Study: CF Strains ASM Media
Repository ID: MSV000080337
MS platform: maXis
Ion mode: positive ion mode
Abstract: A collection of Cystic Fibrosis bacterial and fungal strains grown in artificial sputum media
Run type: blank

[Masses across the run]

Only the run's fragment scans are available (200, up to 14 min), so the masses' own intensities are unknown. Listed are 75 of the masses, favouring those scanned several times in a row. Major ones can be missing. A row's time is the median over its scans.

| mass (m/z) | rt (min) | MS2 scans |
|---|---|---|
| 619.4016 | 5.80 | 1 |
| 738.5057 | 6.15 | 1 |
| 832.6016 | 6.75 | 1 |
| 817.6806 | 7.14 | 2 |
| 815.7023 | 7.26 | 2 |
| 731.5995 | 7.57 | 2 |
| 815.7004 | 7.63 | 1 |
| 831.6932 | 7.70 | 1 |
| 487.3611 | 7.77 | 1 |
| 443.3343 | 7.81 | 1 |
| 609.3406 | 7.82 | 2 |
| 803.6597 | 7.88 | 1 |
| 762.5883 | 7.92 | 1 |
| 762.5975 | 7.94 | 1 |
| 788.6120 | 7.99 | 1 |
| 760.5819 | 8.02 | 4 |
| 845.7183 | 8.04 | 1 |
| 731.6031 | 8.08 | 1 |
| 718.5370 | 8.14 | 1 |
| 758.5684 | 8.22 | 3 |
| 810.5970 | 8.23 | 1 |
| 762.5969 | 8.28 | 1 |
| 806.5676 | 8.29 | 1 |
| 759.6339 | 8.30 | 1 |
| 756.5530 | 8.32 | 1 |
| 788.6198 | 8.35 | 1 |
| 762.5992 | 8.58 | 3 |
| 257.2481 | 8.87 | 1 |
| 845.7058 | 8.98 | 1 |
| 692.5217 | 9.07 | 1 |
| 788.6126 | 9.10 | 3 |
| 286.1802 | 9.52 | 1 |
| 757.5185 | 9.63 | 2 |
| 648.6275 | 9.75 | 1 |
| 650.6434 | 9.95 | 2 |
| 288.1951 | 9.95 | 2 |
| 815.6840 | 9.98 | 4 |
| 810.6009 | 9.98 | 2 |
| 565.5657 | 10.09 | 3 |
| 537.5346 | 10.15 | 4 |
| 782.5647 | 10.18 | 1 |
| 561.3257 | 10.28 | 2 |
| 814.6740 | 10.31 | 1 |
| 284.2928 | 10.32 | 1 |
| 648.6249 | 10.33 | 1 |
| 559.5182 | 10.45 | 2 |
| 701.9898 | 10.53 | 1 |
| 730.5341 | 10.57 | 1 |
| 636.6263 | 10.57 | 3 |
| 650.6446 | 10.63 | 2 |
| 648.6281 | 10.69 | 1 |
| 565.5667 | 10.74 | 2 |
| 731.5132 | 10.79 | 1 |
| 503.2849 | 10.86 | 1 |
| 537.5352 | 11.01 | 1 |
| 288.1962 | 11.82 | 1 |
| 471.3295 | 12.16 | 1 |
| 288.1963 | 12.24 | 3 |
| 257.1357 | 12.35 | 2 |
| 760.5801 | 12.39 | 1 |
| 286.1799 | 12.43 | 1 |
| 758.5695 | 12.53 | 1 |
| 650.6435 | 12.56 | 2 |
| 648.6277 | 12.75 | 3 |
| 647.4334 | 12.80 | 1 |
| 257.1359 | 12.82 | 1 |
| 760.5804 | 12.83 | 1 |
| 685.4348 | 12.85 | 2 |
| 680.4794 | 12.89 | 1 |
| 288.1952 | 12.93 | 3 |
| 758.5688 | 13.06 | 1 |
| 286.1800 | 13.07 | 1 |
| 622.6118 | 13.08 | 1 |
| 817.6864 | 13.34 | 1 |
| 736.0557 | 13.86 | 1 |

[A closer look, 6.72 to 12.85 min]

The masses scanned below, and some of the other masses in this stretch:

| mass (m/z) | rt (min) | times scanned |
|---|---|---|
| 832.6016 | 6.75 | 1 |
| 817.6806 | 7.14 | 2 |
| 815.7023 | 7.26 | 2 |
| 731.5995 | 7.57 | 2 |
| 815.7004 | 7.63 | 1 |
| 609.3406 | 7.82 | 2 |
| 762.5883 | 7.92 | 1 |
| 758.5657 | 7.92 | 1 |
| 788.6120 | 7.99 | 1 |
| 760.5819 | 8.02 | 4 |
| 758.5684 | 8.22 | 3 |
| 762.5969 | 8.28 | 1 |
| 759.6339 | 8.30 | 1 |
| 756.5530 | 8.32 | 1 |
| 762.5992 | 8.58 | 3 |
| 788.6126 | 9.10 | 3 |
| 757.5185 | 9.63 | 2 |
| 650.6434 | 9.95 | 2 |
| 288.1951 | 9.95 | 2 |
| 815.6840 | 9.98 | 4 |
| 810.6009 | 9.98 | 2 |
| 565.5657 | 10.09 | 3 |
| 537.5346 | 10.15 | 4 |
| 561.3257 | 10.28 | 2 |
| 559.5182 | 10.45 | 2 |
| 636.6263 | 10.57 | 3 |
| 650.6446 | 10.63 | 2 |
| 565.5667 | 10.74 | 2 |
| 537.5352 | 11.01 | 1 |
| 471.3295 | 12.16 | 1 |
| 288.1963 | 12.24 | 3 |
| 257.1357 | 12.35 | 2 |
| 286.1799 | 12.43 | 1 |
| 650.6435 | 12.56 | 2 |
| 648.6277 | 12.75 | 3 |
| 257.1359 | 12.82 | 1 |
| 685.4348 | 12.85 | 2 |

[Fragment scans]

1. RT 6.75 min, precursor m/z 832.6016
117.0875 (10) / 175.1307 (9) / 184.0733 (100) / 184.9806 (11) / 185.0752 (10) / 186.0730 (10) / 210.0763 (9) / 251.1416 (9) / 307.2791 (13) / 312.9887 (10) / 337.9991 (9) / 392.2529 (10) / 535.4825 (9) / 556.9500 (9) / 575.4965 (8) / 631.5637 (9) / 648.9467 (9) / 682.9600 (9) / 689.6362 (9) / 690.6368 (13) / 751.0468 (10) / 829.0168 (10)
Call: Tentatively the lipid PS 39:1 (C45H86NO10P, [M+H]+). A better scan would help confirm this. (p = 0.53).
Assigned peaks:
- 210.0763 C10H12NO4+
- 535.4825 C31H68O4P+
- 631.5637 C41H75O4+

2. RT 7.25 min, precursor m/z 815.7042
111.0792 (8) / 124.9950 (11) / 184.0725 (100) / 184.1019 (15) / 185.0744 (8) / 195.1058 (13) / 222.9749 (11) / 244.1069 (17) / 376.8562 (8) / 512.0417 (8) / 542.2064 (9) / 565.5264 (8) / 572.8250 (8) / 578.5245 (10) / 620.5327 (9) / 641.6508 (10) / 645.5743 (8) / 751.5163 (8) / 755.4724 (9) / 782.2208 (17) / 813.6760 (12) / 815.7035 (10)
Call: Fragments are those of a sphingomyelin. Mass fits SM 42:1;O2, C47H95N2O6P, as [M+H]+.
Assigned peaks:
- 111.0792 C7H11O+
- 578.5245 C33H73NO4P+
- 620.5327 C35H75NO5P+
- 815.7035 C47H96N2O6P+ precursor

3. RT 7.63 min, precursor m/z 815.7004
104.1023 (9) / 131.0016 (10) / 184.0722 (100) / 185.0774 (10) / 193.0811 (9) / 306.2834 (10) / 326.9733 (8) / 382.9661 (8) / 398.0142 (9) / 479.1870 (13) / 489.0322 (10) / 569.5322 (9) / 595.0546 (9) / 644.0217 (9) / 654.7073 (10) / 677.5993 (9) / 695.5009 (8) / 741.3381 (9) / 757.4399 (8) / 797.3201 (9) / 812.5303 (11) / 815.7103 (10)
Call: Fragments are those of a sphingomyelin. Mass fits SM 42:1;O2, C47H95N2O6P, as [M+H]+.
Assigned peaks:
- 677.5993 C38H82N2O5P+

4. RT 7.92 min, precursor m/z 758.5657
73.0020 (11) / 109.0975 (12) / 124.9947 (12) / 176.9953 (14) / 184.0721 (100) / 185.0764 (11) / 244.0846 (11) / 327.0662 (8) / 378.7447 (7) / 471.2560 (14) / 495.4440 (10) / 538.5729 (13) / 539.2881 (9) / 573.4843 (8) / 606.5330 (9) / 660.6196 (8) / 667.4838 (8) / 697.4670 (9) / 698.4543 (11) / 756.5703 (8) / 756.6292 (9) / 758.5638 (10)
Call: PC 34:2, C42H80NO8P, [M+H]+; phosphatidylcholine by its class-specific fragments.
Assigned peaks:
- 176.9953 C5H6O5P+
- 495.4440 C31H59O4+
- 573.4843 C37H65O4+
- 758.5638 C42H81NO8P+ precursor

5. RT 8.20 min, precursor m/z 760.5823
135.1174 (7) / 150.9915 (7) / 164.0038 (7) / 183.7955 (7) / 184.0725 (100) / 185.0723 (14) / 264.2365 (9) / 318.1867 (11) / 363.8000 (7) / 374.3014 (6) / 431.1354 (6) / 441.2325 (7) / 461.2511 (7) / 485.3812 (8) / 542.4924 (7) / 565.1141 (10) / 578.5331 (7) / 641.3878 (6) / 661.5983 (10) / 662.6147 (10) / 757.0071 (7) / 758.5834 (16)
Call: Fragments are those of a phosphatidylcholine. Mass fits PC 34:1, C42H82NO8P, as [M+H]+.
Assigned peaks:
- 135.1174 C10H15+
- 318.1867 C22H24NO+
- 578.5331 C40H68NO+

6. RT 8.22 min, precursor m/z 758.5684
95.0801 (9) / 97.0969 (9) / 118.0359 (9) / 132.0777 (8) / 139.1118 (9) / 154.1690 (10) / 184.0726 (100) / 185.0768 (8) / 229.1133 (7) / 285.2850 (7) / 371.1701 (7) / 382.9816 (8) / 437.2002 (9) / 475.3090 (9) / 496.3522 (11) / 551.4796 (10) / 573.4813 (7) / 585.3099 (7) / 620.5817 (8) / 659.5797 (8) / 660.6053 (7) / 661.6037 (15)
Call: [M+H]+ of PC 34:2, C42H80NO8P (rule-based lipid annotation). Only the total of carbons and double bonds is known.
Assigned peaks:
- 139.1118 C9H15O+
- 551.4796 C31H68O5P+

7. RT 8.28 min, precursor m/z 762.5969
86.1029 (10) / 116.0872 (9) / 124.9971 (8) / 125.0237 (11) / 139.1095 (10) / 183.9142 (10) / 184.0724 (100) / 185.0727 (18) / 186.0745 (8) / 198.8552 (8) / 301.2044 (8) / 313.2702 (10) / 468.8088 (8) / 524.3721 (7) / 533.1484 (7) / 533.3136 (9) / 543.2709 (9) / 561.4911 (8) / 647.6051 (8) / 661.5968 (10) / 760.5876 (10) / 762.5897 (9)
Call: Fragments are those of a phosphatidylcholine. Mass fits PC 34:0, C42H84NO8P, as [M+H]+.
Assigned peaks:
- 125.0237 C6H5O3+
- 524.3721 C26H55NO7P+
- 647.6051 C39H84O4P+

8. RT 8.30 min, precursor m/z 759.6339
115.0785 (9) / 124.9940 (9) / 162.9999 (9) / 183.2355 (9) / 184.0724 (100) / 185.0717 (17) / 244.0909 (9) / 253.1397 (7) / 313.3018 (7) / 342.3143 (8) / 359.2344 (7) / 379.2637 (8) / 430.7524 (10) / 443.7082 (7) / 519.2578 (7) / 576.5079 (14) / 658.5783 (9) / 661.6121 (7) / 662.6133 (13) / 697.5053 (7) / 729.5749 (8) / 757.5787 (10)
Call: Fragments are those of a sphingomyelin. Mass fits SM 38:1;O2, C43H87N2O6P, as [M+H]+.
Assigned peaks:
- 342.3143 C24H40N+

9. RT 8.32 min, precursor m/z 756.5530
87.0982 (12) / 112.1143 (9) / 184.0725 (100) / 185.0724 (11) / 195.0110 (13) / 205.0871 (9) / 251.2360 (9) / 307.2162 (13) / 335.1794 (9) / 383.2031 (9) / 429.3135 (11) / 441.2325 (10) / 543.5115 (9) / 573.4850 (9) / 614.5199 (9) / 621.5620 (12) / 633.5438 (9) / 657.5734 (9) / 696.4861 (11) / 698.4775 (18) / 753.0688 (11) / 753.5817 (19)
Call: C42H79NO8P+; most likely C42H78NO8P as [M+H]+. No structure assigned. (p = 0.74). Likely class: Glycerophospholipids.
Assigned peaks:
- 205.0871 C12H13O3+
- 251.2360 C17H31O+
- 429.3135 C24H46O4P+
- 543.5115 C37H67O2+
- 573.4850 C37H65O4+
- 633.5438 C40H73O5+
- 698.4775 C38H69NO8P+ (loss of C4H10)

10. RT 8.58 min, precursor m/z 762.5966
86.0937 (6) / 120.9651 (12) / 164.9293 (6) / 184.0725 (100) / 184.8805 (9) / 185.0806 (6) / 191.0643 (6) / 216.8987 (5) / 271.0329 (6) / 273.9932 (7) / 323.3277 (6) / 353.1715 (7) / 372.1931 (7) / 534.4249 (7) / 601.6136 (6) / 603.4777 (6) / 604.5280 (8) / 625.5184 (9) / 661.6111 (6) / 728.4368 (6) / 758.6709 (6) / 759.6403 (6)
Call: phosphatidylcholine; PC 34:0; C42H84NO8P; [M+H]+.
Assigned peaks:
- 185.0806 C9H13O4+
- 353.1715 C15H30O7P+
- 534.4249 C29H61NO5P+
- 603.4777 C34H68O6P+

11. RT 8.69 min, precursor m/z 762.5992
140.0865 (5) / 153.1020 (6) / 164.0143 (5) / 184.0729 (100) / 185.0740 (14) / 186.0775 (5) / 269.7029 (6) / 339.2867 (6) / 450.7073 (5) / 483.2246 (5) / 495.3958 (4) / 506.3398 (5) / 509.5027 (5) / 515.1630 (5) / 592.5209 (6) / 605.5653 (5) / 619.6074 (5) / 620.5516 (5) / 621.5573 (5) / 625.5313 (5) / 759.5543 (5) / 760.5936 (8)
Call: phosphatidylcholine; PC 34:0; C42H84NO8P; [M+H]+.
Assigned peaks:
- 339.2867 C21H39O3+
- 605.5653 C36H78O4P+
- 619.6074 C41H79O3+
- 621.5573 C36H78O5P+
- 625.5313 C38H74O4P+

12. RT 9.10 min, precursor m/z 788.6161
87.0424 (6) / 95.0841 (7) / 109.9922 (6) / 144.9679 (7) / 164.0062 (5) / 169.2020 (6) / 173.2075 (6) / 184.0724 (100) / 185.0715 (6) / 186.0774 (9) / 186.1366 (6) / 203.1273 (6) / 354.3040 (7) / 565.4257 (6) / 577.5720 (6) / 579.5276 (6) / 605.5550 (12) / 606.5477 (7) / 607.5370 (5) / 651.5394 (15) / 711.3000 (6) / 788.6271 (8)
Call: Lipid: PC 36:1 (C44H86NO8P, [M+H]+).
Assigned peaks:
- 144.9679 C4H2O4P+
- 203.1273 C10H19O4+
- 565.4257 C30H62O7P+
- 577.5720 C42H73+
- 606.5477 C38H72NO4+
- 651.5394 C43H71O4+

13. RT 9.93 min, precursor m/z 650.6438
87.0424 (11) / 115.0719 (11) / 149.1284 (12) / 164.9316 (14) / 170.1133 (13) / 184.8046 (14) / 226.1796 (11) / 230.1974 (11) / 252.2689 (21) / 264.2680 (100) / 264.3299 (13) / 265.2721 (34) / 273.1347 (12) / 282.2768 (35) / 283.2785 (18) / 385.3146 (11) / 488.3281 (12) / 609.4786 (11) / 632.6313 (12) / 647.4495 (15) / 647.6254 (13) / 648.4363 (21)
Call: ceramide; Cer 18:1;O2/24:0; C42H83NO3; [M+H]+.
Assigned peaks:
- 226.1796 C13H24NO2+
- 252.2689 C17H34N+
- 264.2680 C18H34N+
- 282.2768 C18H36NO+
- 632.6313 C42H82NO2+ (loss of H2O)

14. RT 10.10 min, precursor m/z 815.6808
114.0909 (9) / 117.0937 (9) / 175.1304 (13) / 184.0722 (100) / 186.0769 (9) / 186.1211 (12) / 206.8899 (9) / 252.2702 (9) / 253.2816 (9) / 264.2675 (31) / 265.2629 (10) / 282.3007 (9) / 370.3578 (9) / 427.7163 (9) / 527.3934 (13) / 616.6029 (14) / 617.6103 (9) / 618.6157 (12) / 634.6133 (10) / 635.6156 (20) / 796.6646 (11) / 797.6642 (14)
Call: Neutral losses: C6H12O6 to 635.6156.

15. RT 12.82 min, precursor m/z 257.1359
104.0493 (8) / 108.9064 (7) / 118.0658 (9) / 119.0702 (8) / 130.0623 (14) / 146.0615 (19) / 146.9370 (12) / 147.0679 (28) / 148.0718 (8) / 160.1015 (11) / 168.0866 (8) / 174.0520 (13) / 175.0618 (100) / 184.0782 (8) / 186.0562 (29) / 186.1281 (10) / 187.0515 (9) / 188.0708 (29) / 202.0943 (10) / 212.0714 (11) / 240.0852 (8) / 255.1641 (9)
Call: By mass alone: 119.0702 C5H11O3+, 118.0658 C8H8N+, 104.0493 C7H6N+.

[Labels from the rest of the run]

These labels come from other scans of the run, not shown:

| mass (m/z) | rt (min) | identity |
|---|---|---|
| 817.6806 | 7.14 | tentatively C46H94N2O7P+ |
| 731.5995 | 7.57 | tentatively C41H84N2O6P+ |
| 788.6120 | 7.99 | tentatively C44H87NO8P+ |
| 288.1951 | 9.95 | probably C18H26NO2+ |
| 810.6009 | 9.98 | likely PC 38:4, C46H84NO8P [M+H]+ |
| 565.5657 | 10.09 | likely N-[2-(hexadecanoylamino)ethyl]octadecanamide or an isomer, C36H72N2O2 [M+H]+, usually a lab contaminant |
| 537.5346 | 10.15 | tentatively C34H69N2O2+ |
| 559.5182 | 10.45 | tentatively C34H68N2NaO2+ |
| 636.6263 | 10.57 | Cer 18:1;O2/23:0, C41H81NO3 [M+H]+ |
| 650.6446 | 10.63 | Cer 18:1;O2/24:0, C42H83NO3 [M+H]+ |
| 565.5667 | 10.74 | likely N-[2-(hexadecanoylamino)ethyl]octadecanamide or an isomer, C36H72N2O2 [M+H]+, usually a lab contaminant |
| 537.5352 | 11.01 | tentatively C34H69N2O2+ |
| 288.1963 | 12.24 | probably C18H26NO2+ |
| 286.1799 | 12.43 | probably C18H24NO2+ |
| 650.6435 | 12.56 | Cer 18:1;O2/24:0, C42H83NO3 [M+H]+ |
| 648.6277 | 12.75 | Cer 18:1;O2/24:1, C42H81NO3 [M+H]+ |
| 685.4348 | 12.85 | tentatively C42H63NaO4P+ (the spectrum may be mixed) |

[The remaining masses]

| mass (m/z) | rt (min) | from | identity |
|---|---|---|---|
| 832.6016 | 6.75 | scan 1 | tentatively PS 39:1, C45H86NO10P [M+H]+ |
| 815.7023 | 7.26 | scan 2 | SM 42:1;O2, C47H95N2O6P [M+H]+ |
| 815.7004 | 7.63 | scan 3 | SM 42:1;O2, C47H95N2O6P [M+H]+ |
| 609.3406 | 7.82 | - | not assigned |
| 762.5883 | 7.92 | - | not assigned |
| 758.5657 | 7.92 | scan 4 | PC 34:2, C42H80NO8P [M+H]+ |
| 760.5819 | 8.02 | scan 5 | PC 34:1, C42H82NO8P [M+H]+ |
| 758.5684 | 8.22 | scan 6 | PC 34:2, C42H80NO8P [M+H]+ |
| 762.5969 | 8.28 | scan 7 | PC 34:0, C42H84NO8P [M+H]+ |
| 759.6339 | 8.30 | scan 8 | SM 38:1;O2, C43H87N2O6P [M+H]+ |
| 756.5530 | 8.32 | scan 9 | probably C42H78NO8P [M+H]+ |
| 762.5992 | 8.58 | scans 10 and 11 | PC 34:0, C42H84NO8P [M+H]+ |
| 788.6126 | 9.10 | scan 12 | PC 36:1, C44H86NO8P [M+H]+ |
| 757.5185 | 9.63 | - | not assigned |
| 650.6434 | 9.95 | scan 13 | Cer 18:1;O2/24:0, C42H83NO3 [M+H]+ |
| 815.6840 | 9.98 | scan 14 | not assigned |
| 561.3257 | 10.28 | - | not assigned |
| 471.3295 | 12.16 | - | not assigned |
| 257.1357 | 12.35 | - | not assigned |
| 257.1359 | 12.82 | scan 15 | not assigned |